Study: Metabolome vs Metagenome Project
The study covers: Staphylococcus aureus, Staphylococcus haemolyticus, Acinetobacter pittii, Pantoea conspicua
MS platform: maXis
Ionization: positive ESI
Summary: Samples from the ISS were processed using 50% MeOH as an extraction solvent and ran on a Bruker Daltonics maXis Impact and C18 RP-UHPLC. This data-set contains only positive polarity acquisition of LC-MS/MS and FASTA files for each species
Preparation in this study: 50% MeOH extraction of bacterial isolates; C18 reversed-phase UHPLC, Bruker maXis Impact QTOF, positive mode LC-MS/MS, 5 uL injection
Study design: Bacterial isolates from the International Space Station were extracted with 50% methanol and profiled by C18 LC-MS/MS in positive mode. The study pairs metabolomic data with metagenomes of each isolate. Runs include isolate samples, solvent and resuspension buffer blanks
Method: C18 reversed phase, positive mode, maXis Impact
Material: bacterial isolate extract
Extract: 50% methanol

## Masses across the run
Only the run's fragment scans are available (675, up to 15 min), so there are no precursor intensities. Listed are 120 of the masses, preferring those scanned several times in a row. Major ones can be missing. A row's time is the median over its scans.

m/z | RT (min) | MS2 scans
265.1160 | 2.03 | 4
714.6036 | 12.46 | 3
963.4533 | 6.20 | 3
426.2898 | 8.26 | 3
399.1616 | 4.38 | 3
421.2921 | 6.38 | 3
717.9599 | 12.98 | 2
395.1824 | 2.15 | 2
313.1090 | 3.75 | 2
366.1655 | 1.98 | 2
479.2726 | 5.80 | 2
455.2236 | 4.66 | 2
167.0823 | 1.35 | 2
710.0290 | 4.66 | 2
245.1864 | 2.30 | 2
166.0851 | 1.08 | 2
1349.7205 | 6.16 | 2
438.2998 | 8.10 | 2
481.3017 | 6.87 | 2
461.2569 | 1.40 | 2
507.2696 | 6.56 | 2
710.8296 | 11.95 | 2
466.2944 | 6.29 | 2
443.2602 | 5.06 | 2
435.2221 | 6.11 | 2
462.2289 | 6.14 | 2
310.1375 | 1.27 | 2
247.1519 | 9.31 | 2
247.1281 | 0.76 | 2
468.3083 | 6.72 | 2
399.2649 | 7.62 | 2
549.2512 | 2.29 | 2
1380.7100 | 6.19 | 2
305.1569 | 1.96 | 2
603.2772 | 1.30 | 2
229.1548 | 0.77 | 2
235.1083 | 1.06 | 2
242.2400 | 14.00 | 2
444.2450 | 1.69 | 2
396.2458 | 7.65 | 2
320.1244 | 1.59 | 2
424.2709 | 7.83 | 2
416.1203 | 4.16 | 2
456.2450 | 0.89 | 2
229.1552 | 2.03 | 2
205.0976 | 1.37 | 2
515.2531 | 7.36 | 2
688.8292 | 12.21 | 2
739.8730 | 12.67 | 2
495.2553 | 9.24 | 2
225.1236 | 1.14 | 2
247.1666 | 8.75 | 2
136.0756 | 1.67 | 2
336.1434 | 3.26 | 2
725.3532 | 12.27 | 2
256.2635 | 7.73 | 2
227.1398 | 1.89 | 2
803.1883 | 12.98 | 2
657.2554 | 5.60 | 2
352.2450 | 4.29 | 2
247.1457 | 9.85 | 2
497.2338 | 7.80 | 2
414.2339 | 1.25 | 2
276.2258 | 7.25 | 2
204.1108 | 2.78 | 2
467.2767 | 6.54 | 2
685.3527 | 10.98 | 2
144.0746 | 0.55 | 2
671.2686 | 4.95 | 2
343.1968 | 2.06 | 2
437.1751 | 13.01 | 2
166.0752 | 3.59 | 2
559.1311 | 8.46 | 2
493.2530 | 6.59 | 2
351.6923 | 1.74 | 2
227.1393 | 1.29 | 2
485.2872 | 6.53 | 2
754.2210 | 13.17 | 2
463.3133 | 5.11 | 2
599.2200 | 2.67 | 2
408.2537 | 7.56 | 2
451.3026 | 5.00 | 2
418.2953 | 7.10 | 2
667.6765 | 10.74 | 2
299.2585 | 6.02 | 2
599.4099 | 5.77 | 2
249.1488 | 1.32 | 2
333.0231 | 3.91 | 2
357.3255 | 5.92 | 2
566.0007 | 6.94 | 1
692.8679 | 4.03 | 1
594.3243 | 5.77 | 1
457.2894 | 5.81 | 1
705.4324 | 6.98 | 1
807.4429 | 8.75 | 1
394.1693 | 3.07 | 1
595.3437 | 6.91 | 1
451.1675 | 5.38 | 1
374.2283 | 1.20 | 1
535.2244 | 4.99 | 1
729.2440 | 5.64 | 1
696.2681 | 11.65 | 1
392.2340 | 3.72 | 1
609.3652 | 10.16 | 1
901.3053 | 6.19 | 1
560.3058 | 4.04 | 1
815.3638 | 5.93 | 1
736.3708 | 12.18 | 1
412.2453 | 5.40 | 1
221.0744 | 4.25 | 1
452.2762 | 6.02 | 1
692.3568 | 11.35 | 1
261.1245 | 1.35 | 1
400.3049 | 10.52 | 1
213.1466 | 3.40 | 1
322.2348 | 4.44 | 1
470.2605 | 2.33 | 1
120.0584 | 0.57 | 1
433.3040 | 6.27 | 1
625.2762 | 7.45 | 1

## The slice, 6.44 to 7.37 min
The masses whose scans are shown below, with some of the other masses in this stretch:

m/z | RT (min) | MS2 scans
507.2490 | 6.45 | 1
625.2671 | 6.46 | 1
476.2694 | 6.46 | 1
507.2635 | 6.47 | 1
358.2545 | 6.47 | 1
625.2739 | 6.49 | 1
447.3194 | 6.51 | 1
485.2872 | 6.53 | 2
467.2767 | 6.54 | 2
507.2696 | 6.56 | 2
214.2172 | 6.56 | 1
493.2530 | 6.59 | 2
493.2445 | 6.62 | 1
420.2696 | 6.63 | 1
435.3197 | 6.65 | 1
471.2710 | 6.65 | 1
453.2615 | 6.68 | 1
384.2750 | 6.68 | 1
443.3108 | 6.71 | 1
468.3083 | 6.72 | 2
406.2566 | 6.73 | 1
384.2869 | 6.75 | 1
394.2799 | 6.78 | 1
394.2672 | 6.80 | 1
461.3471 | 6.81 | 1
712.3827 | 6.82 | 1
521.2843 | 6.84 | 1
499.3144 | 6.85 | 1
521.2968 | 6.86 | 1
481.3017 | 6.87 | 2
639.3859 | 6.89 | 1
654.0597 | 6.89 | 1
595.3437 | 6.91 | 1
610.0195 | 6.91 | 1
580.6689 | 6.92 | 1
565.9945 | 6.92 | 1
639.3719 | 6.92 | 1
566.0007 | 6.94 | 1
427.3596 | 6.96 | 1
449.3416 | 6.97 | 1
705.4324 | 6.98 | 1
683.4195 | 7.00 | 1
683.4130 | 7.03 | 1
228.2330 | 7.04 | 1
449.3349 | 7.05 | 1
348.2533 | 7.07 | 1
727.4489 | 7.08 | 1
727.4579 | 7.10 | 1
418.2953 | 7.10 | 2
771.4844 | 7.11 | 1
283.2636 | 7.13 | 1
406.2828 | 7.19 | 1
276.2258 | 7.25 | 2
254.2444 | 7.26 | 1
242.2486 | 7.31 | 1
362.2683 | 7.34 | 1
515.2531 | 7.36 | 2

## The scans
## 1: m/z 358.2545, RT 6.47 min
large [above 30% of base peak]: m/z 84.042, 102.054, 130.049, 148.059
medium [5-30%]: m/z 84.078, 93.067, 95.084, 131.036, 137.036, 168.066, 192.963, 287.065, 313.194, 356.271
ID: By mass alone: 130.049 C5H8NO3+. No confident formula. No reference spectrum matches.

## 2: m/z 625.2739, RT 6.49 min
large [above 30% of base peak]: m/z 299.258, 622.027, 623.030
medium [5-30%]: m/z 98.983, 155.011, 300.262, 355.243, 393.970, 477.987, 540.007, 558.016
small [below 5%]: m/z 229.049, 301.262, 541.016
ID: C24H51O14P2+; most likely C24H50O14P2 as [M+H]+. No structure assigned. Much of the strong signal is not assigned to this ion.

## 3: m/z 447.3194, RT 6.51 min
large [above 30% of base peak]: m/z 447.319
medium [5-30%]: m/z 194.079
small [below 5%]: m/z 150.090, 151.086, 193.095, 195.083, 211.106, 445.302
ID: C24H44N2NaO4+; most likely C24H44N2O4 as [M+Na]+. No structure assigned. Estimated probability 0.90. Class: Carboxylic acids and derivatives.

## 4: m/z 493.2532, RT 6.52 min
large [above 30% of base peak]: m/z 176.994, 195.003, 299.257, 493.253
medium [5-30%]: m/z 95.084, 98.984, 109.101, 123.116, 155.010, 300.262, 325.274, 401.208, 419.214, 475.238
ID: Likely the lipid LPG 15:0 (C21H43O9P, [M+Na]+). Estimated probability 0.88.

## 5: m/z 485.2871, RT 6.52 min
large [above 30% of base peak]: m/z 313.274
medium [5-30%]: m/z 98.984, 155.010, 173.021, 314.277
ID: LPG 16:0, C22H45O9P, [M+H]+ (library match).

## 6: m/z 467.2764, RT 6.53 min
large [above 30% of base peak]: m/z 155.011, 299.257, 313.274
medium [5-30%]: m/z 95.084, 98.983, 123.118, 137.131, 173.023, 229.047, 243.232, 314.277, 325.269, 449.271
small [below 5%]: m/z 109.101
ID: Tentative composition C22H44O8P+. Estimated probability 0.76.

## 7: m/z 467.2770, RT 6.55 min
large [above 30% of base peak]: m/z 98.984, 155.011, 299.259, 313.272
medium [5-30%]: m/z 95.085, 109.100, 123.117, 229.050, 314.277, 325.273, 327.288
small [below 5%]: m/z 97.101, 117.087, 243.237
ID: Tentative composition C22H44O8P+. Estimated probability 0.76.

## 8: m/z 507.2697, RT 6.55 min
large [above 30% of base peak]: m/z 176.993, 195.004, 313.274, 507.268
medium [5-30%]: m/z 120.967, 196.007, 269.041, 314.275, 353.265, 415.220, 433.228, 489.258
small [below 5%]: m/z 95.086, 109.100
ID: Comes out with scan 5, and the two masses fit one molecule, C22H45O9P, as [M+H]+ there and [M+Na]+ here. Likely the lipid LPG 16:0 (C22H45O9P, [M+Na]+). Estimated probability 0.90.

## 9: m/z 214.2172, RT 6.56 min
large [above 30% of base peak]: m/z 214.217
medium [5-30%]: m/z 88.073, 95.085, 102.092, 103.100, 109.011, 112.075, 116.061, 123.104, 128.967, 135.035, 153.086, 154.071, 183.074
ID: By mass alone: 102.092 C5H12NO+. No confident formula. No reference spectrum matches.

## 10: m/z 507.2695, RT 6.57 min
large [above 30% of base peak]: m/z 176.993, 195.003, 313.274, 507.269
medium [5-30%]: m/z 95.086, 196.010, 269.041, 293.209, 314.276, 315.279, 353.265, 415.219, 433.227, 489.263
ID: Appears at about the same time as scan 5, and the two masses fit one molecule, C22H45O9P, as [M+H]+ there and [M+Na]+ here. Likely the lipid LPG 16:0 (C22H45O9P, [M+Na]+). Estimated probability 0.90.

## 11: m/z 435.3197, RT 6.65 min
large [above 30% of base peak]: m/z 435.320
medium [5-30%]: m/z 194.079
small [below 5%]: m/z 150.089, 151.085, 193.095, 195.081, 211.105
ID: C23H44N2NaO4+; most likely C23H44N2O4 as [M+Na]+. No structure assigned. Estimated probability 0.95. Class: Carboxylic acids and derivatives.
Structure candidates for C23H44N2O4 [M+Na]+, most likely first: 0.13 CCCCCCCCCCCCCCC(=O)NC(CCCCNC(C)=O)C(=O)O (in silico); 0.03 CCCCCCCCCCCCCCC(=O)NCCCCC(NC(C)=O)C(=O)O (in silico); 0.03 N-Stearoyl glutamine, CCCCCCCCCCCCCCCCCC(=O)NC(CCC(N)=O)C(=O)O; 0.81 other

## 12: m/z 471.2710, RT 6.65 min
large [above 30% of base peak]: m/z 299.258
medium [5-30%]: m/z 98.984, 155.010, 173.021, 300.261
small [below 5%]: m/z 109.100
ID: Appears at about the same time as scan 4, and together they fit one molecule, C21H43O9P, as [M+Na]+ there and [M+H]+ here. Lipid LPG 15:0 (C21H43O9P, [M+H]+); chains and positions are not fixed. Estimated probability 0.96.

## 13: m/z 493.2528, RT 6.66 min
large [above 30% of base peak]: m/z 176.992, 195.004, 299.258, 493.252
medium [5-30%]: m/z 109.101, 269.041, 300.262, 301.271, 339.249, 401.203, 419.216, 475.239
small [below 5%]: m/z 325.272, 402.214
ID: Lipid LPG 15:0 (C21H43O9P, [M+Na]+); chains and positions are not fixed. Estimated probability 0.91.

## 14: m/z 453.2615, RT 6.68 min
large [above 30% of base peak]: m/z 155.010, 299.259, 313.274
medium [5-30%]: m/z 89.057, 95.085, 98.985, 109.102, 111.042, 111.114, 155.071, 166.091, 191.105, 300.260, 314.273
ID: Tentative composition C21H42O8P+. Estimated probability 0.58. Class: Glycerophospholipids.

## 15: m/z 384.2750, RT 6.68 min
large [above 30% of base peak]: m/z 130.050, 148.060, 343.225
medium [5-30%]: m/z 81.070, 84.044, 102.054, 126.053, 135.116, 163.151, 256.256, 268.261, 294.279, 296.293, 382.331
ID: A weak lead: FA 16:1 amide of glutamic acid, C21H37NO5, [M+H]+. Estimated probability 0.60.

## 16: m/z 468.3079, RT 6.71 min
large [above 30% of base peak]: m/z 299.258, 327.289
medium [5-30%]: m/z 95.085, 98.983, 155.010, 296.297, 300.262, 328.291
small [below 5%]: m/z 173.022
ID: Fragments are those of a lysophosphatidylethanolamine. Mass fits LPE 17:0, C22H46NO7P, as [M+H]+.

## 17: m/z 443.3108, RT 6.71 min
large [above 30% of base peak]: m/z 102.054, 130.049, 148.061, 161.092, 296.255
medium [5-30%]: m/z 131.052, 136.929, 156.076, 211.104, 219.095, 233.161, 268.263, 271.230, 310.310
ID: Tentative composition C23H43N2O6+.

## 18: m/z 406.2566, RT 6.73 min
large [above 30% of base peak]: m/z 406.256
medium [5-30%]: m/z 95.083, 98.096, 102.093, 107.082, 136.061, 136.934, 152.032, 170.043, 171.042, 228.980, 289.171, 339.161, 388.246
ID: Appears at about the same time as scan 15, and the two masses fit one molecule, C21H37NO5, as [M+H]+ there and [M+Na]+ here. So this ion is probably C21H37NNaO5+.

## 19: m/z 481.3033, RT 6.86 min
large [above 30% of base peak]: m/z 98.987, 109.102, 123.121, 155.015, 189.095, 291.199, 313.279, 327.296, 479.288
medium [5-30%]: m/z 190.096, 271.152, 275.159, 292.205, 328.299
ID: By mass alone: 109.102 C8H13+. No confident formula. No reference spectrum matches.

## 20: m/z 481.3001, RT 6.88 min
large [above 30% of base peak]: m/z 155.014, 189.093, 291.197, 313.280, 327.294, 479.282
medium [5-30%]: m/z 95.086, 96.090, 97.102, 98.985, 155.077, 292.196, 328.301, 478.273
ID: By mass alone: 97.102 C7H13+, 95.086 C7H11+. No confident formula. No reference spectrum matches.

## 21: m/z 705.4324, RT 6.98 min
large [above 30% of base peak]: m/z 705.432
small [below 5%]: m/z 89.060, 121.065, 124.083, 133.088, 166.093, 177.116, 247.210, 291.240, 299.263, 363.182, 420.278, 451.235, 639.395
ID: By mass alone: 121.065 C8H9O+, 89.060 C4H9O2+. No confident formula. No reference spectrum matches.

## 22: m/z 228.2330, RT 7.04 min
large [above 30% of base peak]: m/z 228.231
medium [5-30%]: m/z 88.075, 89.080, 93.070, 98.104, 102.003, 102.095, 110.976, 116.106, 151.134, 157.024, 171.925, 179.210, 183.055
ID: Tentative composition C14H30NO+. This spectrum alone may not be enough to confirm it.

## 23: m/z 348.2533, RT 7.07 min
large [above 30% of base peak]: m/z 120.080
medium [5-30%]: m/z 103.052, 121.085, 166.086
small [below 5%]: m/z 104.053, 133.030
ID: The ion is C21H34NO3+. A better scan would help confirm this. Estimated probability 0.96.

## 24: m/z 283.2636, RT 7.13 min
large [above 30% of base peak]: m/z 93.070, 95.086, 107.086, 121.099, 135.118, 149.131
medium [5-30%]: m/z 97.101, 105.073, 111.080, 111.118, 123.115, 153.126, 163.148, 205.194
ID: The ion is C18H35O2+. Much of the strong signal is not assigned to this ion.

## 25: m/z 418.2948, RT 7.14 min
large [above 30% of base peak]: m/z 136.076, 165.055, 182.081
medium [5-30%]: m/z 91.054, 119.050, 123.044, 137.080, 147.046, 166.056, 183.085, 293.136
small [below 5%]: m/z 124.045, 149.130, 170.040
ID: C25H40NO4+; most likely C25H39NO4 as [M+H]+. No structure assigned. Estimated probability 0.93.

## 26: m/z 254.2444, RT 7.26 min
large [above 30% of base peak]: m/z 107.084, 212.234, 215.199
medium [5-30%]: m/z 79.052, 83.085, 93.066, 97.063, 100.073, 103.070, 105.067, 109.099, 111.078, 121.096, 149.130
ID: Mass differences fit C2H2O to 212.234. No confident formula. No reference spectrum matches.

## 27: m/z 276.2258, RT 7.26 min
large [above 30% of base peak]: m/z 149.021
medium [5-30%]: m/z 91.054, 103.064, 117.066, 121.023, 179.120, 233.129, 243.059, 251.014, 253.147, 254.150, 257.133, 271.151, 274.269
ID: No confident formula. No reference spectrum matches.

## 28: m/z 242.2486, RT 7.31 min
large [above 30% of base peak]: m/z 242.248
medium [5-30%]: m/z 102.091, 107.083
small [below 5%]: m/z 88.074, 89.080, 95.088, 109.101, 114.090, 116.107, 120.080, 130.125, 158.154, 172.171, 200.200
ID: Mass differences fit C3H6 to 200.200. Tentative composition C15H32NO+.

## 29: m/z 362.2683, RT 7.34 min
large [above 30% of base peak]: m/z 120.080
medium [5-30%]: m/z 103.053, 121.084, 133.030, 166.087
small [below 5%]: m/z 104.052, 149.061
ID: C22H36NO3+; most likely C22H35NO3 as [M+H]+. No structure assigned. Estimated probability 0.97. Class: Carboxylic acids and derivatives.
Structure candidates for C22H35NO3 [M+H]+, most likely first: 0.07 3-phenyl-2-(tridecanoylamino)propanoic acid, CCCCCCCCCCCCC(=O)NC(Cc1ccccc1)C(=O)O (in silico); 0.93 other

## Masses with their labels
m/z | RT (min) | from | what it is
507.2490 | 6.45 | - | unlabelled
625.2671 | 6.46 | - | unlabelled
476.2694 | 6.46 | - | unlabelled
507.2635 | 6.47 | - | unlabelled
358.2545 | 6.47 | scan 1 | unlabelled
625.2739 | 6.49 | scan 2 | probably C24H50O14P2 [M+H]+ (the spectrum may be mixed)
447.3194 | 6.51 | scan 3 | probably C24H44N2O4 [M+Na]+
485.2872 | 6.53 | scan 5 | putatively LPG 16:0, C22H45O9P [M+H]+
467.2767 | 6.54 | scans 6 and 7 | tentatively C22H44O8P+
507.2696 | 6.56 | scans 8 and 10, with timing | probably [M+Na]+ of the molecule that gives 485.2872 (putatively LPG 16:0)
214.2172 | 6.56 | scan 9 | unlabelled
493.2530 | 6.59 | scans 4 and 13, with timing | probably [M+Na]+ of the molecule that gives 471.2710 (LPG 15:0)
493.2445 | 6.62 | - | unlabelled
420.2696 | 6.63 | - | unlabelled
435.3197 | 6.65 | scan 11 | probably C23H44N2O4 [M+Na]+
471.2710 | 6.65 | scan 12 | LPG 15:0, C21H43O9P [M+H]+
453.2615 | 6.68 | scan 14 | tentatively C21H42O8P+
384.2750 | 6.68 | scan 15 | tentatively FA 16:1 amide of glutamic acid, C21H37NO5 [M+H]+
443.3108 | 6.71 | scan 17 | tentatively C23H43N2O6+
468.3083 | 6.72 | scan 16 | LPE 17:0, C22H46NO7P [M+H]+
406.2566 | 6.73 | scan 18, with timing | probably [M+Na]+ of the molecule that gives 384.2750 (tentatively FA 16:1 amide of glutamic acid)
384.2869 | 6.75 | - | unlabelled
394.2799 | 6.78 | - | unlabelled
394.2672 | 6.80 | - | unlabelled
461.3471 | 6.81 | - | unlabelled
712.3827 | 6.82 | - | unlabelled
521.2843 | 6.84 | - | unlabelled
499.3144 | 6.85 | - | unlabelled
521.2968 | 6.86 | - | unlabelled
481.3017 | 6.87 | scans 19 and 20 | unlabelled
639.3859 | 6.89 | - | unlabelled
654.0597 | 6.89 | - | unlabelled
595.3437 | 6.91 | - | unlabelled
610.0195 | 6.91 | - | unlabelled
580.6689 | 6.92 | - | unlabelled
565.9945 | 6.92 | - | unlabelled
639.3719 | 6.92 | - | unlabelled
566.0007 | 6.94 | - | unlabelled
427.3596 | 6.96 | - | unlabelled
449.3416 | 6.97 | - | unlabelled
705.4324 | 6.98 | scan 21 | unlabelled
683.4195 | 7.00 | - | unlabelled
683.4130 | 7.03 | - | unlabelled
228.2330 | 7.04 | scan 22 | tentatively C14H30NO+
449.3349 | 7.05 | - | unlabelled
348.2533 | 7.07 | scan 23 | probably C21H34NO3+
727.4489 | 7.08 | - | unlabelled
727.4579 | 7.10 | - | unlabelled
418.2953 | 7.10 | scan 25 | probably C25H39NO4 [M+H]+
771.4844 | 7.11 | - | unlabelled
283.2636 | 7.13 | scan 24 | probably C18H35O2+ (the spectrum may be mixed)
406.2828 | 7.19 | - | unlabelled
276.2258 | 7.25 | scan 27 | unlabelled
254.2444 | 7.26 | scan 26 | unlabelled
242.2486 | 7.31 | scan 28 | tentatively C15H32NO+
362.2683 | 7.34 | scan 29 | probably C22H35NO3 [M+H]+
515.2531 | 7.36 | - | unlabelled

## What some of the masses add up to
- At 6.53 min, 2 masses probably come from one molecule, putatively LPG 16:0 (C22H45O9P): 485.2872 [M+H]+ and 507.2696 [M+Na]+.
- At 6.65 min, 2 masses probably come from one molecule, LPG 15:0 (C21H43O9P): 471.2710 [M+H]+ and 493.2530 [M+Na]+.
- At 6.68 min, 2 masses probably come from one molecule, tentatively FA 16:1 amide of glutamic acid (C21H37NO5): 384.2750 [M+H]+ and 406.2566 [M+Na]+.